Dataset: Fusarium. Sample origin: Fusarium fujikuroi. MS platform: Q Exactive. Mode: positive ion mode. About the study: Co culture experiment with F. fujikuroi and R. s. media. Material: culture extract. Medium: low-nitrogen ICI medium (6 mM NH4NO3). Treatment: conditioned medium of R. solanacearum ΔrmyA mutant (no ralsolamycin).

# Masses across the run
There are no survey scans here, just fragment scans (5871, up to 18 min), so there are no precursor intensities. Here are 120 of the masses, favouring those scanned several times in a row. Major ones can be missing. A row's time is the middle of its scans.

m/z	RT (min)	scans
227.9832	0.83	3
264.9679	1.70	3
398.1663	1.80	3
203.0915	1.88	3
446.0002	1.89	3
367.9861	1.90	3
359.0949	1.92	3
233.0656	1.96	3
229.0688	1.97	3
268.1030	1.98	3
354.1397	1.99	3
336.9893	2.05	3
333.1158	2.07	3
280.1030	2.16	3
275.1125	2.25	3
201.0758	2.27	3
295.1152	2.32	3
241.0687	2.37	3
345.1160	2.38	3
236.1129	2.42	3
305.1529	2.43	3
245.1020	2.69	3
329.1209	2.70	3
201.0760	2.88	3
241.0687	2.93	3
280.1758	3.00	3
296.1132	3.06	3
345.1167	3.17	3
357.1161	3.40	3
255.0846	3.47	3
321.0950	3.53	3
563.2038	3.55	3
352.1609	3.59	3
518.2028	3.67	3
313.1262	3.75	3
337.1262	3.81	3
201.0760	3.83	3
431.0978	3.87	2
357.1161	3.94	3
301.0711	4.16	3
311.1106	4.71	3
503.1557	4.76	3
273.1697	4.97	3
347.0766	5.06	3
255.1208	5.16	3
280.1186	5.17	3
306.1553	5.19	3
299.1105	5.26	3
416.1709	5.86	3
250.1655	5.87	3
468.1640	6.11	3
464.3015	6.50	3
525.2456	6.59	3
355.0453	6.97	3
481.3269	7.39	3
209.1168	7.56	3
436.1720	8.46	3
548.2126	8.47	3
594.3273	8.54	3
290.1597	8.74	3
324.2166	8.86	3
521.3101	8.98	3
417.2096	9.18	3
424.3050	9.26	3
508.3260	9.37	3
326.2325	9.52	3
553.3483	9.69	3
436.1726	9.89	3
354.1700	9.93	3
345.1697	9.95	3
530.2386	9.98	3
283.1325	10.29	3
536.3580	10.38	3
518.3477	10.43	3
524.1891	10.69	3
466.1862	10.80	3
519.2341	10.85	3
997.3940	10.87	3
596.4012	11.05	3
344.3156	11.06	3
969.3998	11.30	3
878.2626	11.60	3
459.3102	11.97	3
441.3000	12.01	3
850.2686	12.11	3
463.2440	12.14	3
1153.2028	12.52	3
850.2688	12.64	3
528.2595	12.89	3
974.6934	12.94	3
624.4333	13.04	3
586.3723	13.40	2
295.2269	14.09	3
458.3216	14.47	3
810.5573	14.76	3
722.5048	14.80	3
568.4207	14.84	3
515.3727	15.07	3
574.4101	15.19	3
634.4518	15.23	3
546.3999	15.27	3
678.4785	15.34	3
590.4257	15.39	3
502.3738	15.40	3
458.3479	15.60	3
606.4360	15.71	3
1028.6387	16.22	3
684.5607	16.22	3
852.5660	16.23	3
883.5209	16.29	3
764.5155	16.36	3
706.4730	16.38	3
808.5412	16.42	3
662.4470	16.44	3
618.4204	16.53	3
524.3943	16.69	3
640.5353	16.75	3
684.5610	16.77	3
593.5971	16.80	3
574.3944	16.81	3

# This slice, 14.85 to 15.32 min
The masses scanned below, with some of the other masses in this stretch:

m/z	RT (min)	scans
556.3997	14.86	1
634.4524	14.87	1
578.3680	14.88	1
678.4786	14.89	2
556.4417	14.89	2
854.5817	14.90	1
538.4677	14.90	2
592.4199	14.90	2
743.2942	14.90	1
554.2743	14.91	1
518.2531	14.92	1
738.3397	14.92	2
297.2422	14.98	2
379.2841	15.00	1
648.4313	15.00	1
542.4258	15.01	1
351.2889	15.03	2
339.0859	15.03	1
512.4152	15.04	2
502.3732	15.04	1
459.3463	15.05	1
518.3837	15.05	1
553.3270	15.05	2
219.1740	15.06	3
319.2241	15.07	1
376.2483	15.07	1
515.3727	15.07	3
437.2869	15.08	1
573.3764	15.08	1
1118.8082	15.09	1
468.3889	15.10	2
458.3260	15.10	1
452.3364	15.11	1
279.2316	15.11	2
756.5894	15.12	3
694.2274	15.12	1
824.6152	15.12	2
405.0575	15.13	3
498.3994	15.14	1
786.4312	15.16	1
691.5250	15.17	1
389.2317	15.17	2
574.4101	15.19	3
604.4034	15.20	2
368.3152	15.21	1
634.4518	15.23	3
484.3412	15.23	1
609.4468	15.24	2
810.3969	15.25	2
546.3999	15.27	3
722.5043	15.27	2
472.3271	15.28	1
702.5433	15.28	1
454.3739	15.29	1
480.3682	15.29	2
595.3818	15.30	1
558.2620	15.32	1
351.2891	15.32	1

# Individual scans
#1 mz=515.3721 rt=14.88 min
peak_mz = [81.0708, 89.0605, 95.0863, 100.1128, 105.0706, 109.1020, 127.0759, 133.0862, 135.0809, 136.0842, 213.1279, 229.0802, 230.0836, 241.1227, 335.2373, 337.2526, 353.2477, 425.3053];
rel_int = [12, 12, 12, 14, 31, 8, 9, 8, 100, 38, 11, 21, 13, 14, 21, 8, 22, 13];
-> Best ion formula, uncertain: C32H51O5+. This ion alone may not settle the call. Estimated probability 0.88.
Peaks: 425.3053: C28H41O3+ (loss of C4H10O2); 353.2477: C24H33O2+; 337.2526: C24H33O+; 241.1227: C16H17O2+; 213.1279: C15H17O+; 135.0809: C9H11O+; 127.0759: C7H11O2+; 109.1020: C8H13+; 105.0706: C8H9+; 95.0863: C7H11+; 81.0708: C6H9+

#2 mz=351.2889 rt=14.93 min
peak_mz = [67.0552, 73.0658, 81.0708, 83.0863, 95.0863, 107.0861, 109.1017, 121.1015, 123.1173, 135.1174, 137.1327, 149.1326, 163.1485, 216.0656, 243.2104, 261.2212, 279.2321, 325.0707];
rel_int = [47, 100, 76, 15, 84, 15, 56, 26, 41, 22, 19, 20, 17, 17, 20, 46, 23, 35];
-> Composition C22H39O3+; not identified further. Estimated probability 1.00.
Peaks: 279.2321: C18H31O2+ (loss of C4H8O); 261.2212: C18H29O+ (loss of C4H10O2); 163.1485: C12H19+; 149.1326: C11H17+; 137.1327: C10H17+; 135.1174: C10H15+; 123.1173: C9H15+; 121.1015: C9H13+; 109.1017: C8H13+; 107.0861: C8H11+; 95.0863: C7H11+; 83.0863: C6H11+; 81.0708: C6H9+; 73.0658: C4H9O+; 67.0552: C5H7+

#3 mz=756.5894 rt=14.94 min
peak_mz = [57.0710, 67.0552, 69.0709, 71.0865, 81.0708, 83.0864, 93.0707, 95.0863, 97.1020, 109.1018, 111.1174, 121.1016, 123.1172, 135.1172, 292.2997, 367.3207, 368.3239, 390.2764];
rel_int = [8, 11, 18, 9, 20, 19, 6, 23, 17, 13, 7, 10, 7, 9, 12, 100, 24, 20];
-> Likely formula C43H82NO7P ([M+H]+, ion C43H83NO7P+). Estimated probability 0.98. Likely class: Glycerophospholipids.
Peaks: 390.2764: C20H41NO4P+; 367.3207: C23H43O3+; 292.2997: C20H38N+; 135.1172: C10H15+; 123.1172: C9H15+; 121.1016: C9H13+; 111.1174: C8H15+; 109.1018: C8H13+; 97.1020: C7H13+; 95.0863: C7H11+; 93.0707: C7H9+; 83.0864: C6H11+; 81.0708: C6H9+; 71.0865: C5H11+; 69.0709: C5H9+; 67.0552: C5H7+; 57.0710: C4H9+

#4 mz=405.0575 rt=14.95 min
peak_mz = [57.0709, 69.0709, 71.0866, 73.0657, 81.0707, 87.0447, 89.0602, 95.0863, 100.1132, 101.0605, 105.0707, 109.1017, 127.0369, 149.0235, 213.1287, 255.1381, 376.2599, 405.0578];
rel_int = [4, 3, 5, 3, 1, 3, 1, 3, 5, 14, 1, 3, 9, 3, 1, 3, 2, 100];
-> Low-mass fragments fit 109.1017 C8H13+, 105.0707 C8H9+, 101.0605 C5H9O2+, 100.1132 C6H14N+, 95.0863 C7H11+, 89.0602 C4H9O2+, 87.0447 C4H7O2+, 81.0707 C6H9+, 73.0657 C4H9O+, 69.0709 C5H9+, 57.0709 C4H9+.

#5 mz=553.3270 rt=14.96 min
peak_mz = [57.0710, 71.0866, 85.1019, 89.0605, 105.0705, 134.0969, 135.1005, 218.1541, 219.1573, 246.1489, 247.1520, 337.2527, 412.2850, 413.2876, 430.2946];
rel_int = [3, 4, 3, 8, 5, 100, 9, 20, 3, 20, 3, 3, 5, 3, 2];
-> Low-mass fragments fit 134.0969 C9H12N+, 89.0605 C4H9O2+.

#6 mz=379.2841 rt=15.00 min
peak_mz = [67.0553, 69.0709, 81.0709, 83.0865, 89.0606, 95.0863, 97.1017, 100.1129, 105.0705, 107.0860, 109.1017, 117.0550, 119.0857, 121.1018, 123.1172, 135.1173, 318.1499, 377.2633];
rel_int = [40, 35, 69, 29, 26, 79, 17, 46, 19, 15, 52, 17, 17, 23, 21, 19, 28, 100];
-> Composition C23H39O4+; not identified further. Estimated probability 1.00.
Peaks: 135.1173: C10H15+; 123.1172: C9H15+; 121.1018: C9H13+; 119.0857: C9H11+; 117.0550: C5H9O3+; 109.1017: C8H13+; 107.0860: C8H11+; 105.0705: C8H9+; 97.1017: C7H13+; 95.0863: C7H11+; 83.0865: C6H11+; 81.0709: C6H9+; 69.0709: C5H9+; 67.0553: C5H7+

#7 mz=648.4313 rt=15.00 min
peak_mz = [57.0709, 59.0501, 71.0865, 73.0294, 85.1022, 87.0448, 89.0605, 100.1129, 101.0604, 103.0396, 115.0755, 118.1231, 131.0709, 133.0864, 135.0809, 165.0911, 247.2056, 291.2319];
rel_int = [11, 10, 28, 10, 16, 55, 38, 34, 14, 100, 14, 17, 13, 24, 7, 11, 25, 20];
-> Composition C33H62NO11+; not identified further. Estimated probability 1.00.
Peaks: 291.2319: C19H31O2+; 247.2056: C17H27O+; 165.0911: C10H13O2+; 135.0809: C9H11O+; 133.0864: C6H13O3+; 131.0709: C6H11O3+; 115.0755: C6H11O2+; 103.0396: C4H7O3+; 101.0604: C5H9O2+; 89.0605: C4H9O2+; 87.0448: C4H7O2+; 85.1022: C6H13+; 73.0294: C3H5O2+; 71.0865: C5H11+; 59.0501: C3H7O+; 57.0709: C4H9+

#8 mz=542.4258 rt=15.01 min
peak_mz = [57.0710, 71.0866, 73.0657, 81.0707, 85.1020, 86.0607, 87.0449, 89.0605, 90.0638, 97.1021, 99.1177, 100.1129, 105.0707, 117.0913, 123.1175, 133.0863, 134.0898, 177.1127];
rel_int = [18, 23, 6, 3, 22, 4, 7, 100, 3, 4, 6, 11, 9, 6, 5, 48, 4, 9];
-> Composition C27H60NO9+; not identified further. Estimated probability 1.00.
Peaks: 177.1127: C8H17O4+; 133.0863: C6H13O3+; 123.1175: C9H15+; 117.0913: C6H13O2+; 105.0707: C8H9+; 99.1177: C7H15+; 89.0605: C4H9O2+; 87.0449: C4H7O2+; 85.1020: C6H13+; 73.0657: C4H9O+; 71.0866: C5H11+; 57.0710: C4H9+

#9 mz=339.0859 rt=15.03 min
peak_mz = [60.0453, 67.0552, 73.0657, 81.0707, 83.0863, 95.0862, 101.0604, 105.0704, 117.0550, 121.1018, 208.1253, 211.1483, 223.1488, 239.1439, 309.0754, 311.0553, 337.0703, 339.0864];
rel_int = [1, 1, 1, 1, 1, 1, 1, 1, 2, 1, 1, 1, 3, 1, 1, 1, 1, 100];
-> Precursor loses C2H4 to 311.0553. Low-mass fragments fit 121.1018 C9H13+, 117.0550 C5H9O3+, 105.0704 C8H9+, 101.0604 C5H9O2+, 95.0862 C7H11+, 83.0863 C6H11+, 81.0707 C6H9+, 73.0657 C4H9O+, 67.0552 C5H7+, 60.0453 C2H6NO+.

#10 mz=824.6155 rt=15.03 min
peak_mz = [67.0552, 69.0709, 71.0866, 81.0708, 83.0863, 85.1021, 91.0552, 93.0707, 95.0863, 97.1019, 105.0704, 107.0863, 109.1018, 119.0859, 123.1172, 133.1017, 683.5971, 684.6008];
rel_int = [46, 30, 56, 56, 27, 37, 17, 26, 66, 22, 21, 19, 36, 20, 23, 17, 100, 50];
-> Composition C47H87NO8P+; not identified further. Estimated probability 0.99.
Peaks: 683.5971: C45H79O4+; 133.1017: C10H13+; 123.1172: C9H15+; 119.0859: C9H11+; 109.1018: C8H13+; 107.0863: C8H11+; 105.0704: C8H9+; 97.1019: C7H13+; 95.0863: C7H11+; 93.0707: C7H9+; 91.0552: C7H7+; 85.1021: C6H13+; 83.0863: C6H11+; 81.0708: C6H9+; 71.0866: C5H11+; 69.0709: C5H9+; 67.0552: C5H7+

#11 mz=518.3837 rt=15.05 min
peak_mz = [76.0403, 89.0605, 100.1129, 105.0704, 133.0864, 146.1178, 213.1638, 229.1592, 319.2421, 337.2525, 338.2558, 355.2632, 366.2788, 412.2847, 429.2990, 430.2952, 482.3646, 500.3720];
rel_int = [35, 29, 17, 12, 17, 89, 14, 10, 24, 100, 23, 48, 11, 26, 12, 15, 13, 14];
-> Likely formula C31H51NO5 ([M+H]+, ion C31H52NO5+). Estimated probability 0.92.
Peaks: 482.3646: C31H48NO3+ (loss of 2 H2O); 430.2952: C26H40NO4+ (loss of C5H12O); 366.2788: C22H38O4+•; 355.2632: C24H35O2+; 229.1592: C16H21O+; 213.1638: C16H21+; 146.1178: C7H16NO2+; 105.0704: C8H9+; 100.1129: C6H14N+; 76.0403: C2H6NO2+

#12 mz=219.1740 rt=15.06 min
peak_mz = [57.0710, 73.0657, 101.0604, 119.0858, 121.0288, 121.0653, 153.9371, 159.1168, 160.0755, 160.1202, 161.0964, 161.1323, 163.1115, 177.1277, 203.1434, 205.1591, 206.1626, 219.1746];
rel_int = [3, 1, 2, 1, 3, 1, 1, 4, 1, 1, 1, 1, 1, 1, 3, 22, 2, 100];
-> Composition C15H23O+; not identified further. Estimated probability 1.00.
Structure candidates for C15H24O2 [M+H-H2O]+, most likely first: 0.12 2,6-di-tert-butyl-4-methoxyphenol, COc1cc(C(C)(C)C)c(O)c(C(C)(C)C)c1; 0.10 3,5-Di-tert-butyl-4-hydroxybenzyl alcohol, CC(C)(C)c1cc(CO)cc(C(C)(C)C)c1O; 0.78 other
Peaks: 219.1746: precursor; 205.1591: C14H21O+ (loss of CH2); 203.1434: C14H19O+ (loss of CH4); 177.1277: C12H17O+ (loss of C3H6); 163.1115: C11H15O+ (loss of C4H8); 161.1323: C12H17+ (loss of C3H6O); 161.0964: C11H13O+ (loss of C4H10); 159.1168: C12H15+ (loss of C3H8O); 121.0653: C8H9O+ (loss of C7H14); 119.0858: C9H11+; 73.0657: C4H9O+; 57.0710: C4H9+

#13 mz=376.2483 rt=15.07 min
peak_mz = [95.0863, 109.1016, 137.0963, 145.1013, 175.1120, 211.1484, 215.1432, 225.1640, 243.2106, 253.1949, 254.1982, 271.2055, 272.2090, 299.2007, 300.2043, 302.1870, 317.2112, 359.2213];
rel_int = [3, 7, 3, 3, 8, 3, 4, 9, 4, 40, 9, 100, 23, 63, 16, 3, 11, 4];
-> Likely formula C22H30O4 ([M+NH4]+, ion C22H34NO4+). Estimated probability 0.95.
Peaks: 317.2112: C20H29O3+ (loss of C2H5NO); 299.2007: C20H27O2+ (loss of C2H7NO2); 271.2055: C19H27O+; 253.1949: C19H25+; 225.1640: C17H21+; 215.1432: C15H19O+; 175.1120: C12H15O+; 109.1016: C8H13+

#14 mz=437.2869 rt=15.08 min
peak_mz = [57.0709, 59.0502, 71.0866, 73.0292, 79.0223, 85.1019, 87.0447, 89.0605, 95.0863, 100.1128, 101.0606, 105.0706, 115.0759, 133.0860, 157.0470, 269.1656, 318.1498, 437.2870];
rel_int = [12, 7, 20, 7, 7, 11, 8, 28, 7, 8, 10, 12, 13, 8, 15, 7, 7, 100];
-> Likely formula C23H42O6 ([M+Na]+, ion C23H42NaO6+). Estimated probability 0.80.
Peaks: 437.2870: precursor; 157.0470: C5H10NaO4+; 115.0759: C6H11O2+; 105.0706: C8H9+; 101.0606: C5H9O2+; 95.0863: C7H11+; 87.0447: C4H7O2+; 85.1019: C6H13+; 73.0292: C3H5O2+; 71.0866: C5H11+; 59.0502: C3H7O+; 57.0709: C4H9+

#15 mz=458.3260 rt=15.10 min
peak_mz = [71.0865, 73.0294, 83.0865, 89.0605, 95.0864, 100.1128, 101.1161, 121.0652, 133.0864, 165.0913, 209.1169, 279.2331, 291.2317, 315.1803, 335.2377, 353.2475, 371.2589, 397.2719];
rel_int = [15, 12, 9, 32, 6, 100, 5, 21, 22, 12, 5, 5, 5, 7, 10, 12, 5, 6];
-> Low-mass fragments fit 133.0864 C6H13O3+, 121.0652 C8H9O+, 100.1128 C6H14N+, 95.0864 C7H11+, 89.0605 C4H9O2+, 83.0865 C6H11+, 73.0294 C3H5O2+, 71.0865 C5H11+. Possible markers: 133.0864 (polyethylene glycol unit), 89.0605 (polyethylene glycol unit).

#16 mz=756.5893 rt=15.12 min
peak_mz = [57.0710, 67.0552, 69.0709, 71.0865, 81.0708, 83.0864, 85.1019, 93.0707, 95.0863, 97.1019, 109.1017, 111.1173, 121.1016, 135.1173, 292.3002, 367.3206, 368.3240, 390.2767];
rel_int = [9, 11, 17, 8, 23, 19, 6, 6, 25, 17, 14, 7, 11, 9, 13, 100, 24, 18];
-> Likely formula C43H82NO7P ([M+H]+, ion C43H83NO7P+). Estimated probability 0.98. Likely class: Glycerophospholipids.
Peaks: 390.2767: C20H41NO4P+; 367.3206: C23H43O3+; 292.3002: C20H38N+; 135.1173: C10H15+; 121.1016: C9H13+; 111.1173: C8H15+; 109.1017: C8H13+; 97.1019: C7H13+; 95.0863: C7H11+; 93.0707: C7H9+; 85.1019: C6H13+; 83.0864: C6H11+; 81.0708: C6H9+; 71.0865: C5H11+; 69.0709: C5H9+; 67.0552: C5H7+; 57.0710: C4H9+

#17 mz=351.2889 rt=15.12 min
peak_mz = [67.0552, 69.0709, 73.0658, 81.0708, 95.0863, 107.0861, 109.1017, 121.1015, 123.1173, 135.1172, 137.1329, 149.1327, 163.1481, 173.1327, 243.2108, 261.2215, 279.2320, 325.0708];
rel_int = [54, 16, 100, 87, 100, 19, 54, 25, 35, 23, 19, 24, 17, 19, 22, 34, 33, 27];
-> Composition C22H39O3+; not identified further. Estimated probability 1.00.
Peaks: 279.2320: C18H31O2+ (loss of C4H8O); 261.2215: C18H29O+ (loss of C4H10O2); 173.1327: C13H17+; 163.1481: C12H19+; 149.1327: C11H17+; 137.1329: C10H17+; 135.1172: C10H15+; 123.1173: C9H15+; 121.1015: C9H13+; 109.1017: C8H13+; 107.0861: C8H11+; 95.0863: C7H11+; 81.0708: C6H9+; 73.0658: C4H9O+; 69.0709: C5H9+; 67.0552: C5H7+

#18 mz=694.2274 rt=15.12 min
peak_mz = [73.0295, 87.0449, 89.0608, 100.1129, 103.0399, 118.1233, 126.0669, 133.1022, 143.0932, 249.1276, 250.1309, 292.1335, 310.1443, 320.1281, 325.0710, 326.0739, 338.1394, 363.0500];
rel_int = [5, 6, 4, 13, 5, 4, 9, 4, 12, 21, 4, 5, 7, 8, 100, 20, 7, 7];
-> Low-mass fragments fit 143.0932 C5H11N4O+, 126.0669 C5H8N3O+, 103.0399 C4H7O3+, 100.1129 C6H14N+, 87.0449 C4H7O2+.

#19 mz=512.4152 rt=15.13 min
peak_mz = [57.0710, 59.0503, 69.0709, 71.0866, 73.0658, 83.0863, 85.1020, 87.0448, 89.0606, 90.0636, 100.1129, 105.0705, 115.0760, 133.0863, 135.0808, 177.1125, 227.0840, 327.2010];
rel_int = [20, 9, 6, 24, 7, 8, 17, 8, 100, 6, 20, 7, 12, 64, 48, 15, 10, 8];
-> Composition C26H58NO8+; not identified further. Estimated probability 0.97.
Peaks: 177.1125: C8H17O4+; 135.0808: C9H11O+; 133.0863: C6H13O3+; 115.0760: C6H11O2+; 105.0705: C8H9+; 89.0606: C4H9O2+; 87.0448: C4H7O2+; 85.1020: C6H13+; 83.0863: C6H11+; 73.0658: C4H9O+; 71.0866: C5H11+; 69.0709: C5H9+; 59.0503: C3H7O+; 57.0710: C4H9+

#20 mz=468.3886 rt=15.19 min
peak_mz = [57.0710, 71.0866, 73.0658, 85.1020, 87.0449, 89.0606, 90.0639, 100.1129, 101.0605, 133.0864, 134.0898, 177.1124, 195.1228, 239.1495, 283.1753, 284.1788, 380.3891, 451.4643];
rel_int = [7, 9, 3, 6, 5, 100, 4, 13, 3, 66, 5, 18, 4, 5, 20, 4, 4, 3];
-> Likely formula C24H50O7 ([M+NH4]+, ion C24H54NO7+). Estimated probability 0.81. Likely class: Organooxygen compounds.
Structure candidates for C24H50O7 [M+NH4]+, most likely first: 0.38 Hexaethylene glycol monododecyl ether, CCCCCCCCCCCCOCCOCCOCCOCCOCCOCCO; 0.05 CCCCCCCCCCC(C)OCCOCCOCCOCCOCCOCCO (in silico); 0.57 other
Peaks: 283.1753: C12H27O7+; 239.1495: C10H23O6+; 87.0449: C4H7O2+; 85.1020: C6H13+; 71.0866: C5H11+; 57.0710: C4H9+

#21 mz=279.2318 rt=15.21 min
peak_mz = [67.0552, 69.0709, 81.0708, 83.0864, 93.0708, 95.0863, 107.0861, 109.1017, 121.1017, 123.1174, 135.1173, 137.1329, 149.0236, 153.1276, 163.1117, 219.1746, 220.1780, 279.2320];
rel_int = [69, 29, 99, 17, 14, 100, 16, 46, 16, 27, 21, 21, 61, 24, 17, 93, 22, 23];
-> Composition C18H31O2+; not identified further. Estimated probability 1.00. Likely class: Fatty Acyls.
Peaks: 279.2320: precursor; 219.1746: C15H23O+ (loss of C3H8O); 163.1117: C11H15O+; 153.1276: C10H17O+; 137.1329: C10H17+; 135.1173: C10H15+; 123.1174: C9H15+; 121.1017: C9H13+; 109.1017: C8H13+; 107.0861: C8H11+; 95.0863: C7H11+; 93.0708: C7H9+; 83.0864: C6H11+; 81.0708: C6H9+; 69.0709: C5H9+; 67.0552: C5H7+

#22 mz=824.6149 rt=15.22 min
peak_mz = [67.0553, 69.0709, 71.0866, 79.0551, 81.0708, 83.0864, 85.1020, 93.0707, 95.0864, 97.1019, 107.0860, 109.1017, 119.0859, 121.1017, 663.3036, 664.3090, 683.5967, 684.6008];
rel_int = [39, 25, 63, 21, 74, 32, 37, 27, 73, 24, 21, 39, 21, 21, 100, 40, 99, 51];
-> Composition C47H87NO8P+; not identified further. Estimated probability 0.99.
Peaks: 683.5967: C45H79O4+; 121.1017: C9H13+; 119.0859: C9H11+; 109.1017: C8H13+; 107.0860: C8H11+; 97.1019: C7H13+; 95.0864: C7H11+; 93.0707: C7H9+; 85.1020: C6H13+; 83.0864: C6H11+; 81.0708: C6H9+; 79.0551: C6H7+; 71.0866: C5H11+; 69.0709: C5H9+; 67.0553: C5H7+

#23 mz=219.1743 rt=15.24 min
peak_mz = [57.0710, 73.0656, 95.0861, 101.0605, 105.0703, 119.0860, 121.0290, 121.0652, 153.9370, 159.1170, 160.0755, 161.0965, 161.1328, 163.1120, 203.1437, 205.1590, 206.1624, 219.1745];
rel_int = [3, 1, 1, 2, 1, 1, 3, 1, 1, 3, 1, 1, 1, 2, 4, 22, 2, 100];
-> Composition C15H23O+; not identified further. Estimated probability 1.00.
Structure candidates for C15H24O2 [M+H-H2O]+, most likely first: 0.12 2,6-di-tert-butyl-4-methoxyphenol, COc1cc(C(C)(C)C)c(O)c(C(C)(C)C)c1; 0.10 3,5-Di-tert-butyl-4-hydroxybenzyl alcohol, CC(C)(C)c1cc(CO)cc(C(C)(C)C)c1O; 0.78 other
Peaks: 219.1745: precursor; 205.1590: C14H21O+ (loss of CH2); 203.1437: C14H19O+ (loss of CH4); 163.1120: C11H15O+ (loss of C4H8); 161.1328: C12H17+ (loss of C3H6O); 159.1170: C12H15+ (loss of C3H8O); 121.0652: C8H9O+ (loss of C7H14); 119.0860: C9H11+; 73.0656: C4H9O+; 57.0710: C4H9+

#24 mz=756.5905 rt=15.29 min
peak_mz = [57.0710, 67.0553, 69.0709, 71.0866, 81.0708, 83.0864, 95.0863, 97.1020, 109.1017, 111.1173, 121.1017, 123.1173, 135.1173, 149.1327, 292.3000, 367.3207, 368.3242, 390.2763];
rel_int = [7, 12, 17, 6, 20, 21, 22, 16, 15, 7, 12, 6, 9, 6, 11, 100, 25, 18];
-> Likely formula C43H82NO7P ([M+H]+, ion C43H83NO7P+). Estimated probability 0.98. Likely class: Glycerophospholipids.
Peaks: 390.2763: C24H38O4+•; 367.3207: C23H43O3+; 292.3000: C20H38N+; 149.1327: C11H17+; 135.1173: C10H15+; 123.1173: C9H15+; 121.1017: C9H13+; 111.1173: C8H15+; 109.1017: C8H13+; 97.1020: C7H13+; 95.0863: C7H11+; 83.0864: C6H11+; 81.0708: C6H9+; 71.0866: C5H11+; 69.0709: C5H9+; 67.0553: C5H7+; 57.0710: C4H9+

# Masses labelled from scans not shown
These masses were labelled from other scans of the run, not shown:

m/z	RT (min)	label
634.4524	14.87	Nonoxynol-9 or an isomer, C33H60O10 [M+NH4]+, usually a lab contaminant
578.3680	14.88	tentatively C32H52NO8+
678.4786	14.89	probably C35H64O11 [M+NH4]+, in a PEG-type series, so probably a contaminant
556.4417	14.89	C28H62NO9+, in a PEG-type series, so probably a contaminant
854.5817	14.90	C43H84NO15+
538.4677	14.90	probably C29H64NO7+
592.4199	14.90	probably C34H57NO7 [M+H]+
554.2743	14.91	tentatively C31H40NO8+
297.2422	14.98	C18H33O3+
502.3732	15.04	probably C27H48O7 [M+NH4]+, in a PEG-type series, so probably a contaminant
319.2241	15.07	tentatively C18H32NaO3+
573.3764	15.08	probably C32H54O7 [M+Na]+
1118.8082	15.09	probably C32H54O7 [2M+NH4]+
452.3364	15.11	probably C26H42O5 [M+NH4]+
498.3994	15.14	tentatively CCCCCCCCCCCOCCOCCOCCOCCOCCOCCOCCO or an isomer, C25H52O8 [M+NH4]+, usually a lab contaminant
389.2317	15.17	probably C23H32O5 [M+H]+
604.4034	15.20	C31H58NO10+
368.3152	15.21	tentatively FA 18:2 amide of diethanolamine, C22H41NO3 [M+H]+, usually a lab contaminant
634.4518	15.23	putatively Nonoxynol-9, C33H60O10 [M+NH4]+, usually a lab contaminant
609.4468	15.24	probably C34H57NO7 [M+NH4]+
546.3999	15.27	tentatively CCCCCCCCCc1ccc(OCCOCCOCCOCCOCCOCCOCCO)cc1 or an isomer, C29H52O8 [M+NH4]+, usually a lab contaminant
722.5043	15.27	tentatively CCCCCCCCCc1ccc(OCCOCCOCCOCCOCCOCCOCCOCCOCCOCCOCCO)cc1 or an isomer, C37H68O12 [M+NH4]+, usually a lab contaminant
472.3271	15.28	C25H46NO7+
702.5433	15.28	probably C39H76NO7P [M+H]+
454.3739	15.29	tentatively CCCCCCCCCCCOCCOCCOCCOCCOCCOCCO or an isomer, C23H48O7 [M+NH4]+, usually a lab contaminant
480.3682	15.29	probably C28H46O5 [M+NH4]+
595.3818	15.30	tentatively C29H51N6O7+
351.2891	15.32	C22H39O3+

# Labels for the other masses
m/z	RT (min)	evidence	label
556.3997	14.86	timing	probably [M+H-2H2O]+ of the molecule that gives 592.4199 (C34H57NO7)
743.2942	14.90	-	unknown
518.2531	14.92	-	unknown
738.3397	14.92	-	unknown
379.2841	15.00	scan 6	C23H39O4+
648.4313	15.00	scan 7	C33H62NO11+
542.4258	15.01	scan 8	C27H60NO9+
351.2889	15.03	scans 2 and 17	C22H39O3+
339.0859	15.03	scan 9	unknown
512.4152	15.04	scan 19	C26H58NO8+, in a PEG-type series, so probably a contaminant
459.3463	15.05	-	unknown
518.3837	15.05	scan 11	probably C31H51NO5 [M+H]+
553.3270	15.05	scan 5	unknown
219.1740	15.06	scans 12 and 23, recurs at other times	C15H23O+ (perhaps background, or a peak's tail)
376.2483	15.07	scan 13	probably C22H30O4 [M+NH4]+
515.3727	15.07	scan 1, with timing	probably [M+H-2H2O]+ of the molecule that gives 1118.8082 (C32H54O7)
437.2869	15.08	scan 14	probably C23H42O6 [M+Na]+
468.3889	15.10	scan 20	probably C24H50O7 [M+NH4]+, in a PEG-type series, so probably a contaminant
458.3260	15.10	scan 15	unknown
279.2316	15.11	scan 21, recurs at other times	C18H31O2+ (perhaps background, or a peak's tail)
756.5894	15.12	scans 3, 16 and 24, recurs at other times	probably C43H82NO7P [M+H]+ (perhaps background, or a peak's tail)
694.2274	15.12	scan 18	unknown
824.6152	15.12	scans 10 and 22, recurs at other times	C47H87NO8P+ (perhaps background, or a peak's tail)
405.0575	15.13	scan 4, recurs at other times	unknown (perhaps background, or a peak's tail)
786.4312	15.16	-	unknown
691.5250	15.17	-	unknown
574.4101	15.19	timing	probably [M+H-H2O]+ of the molecule that gives 609.4468 (C34H57NO7)
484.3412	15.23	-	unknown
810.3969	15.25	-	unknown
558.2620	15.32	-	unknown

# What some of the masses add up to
- At 14.90 min, 2 masses probably come from one molecule, C34H57NO7: 592.4199 [M+H]+ and 556.3997 [M+H-2H2O]+.
- At 15.09 min, 2 masses probably come from one molecule, C32H54O7: 1118.8082 [2M+NH4]+ and 515.3727 [M+H-2H2O]+.
- At 15.24 min, 2 masses probably come from one molecule, C34H57NO7: 609.4468 [M+NH4]+ and 574.4101 [M+H-H2O]+.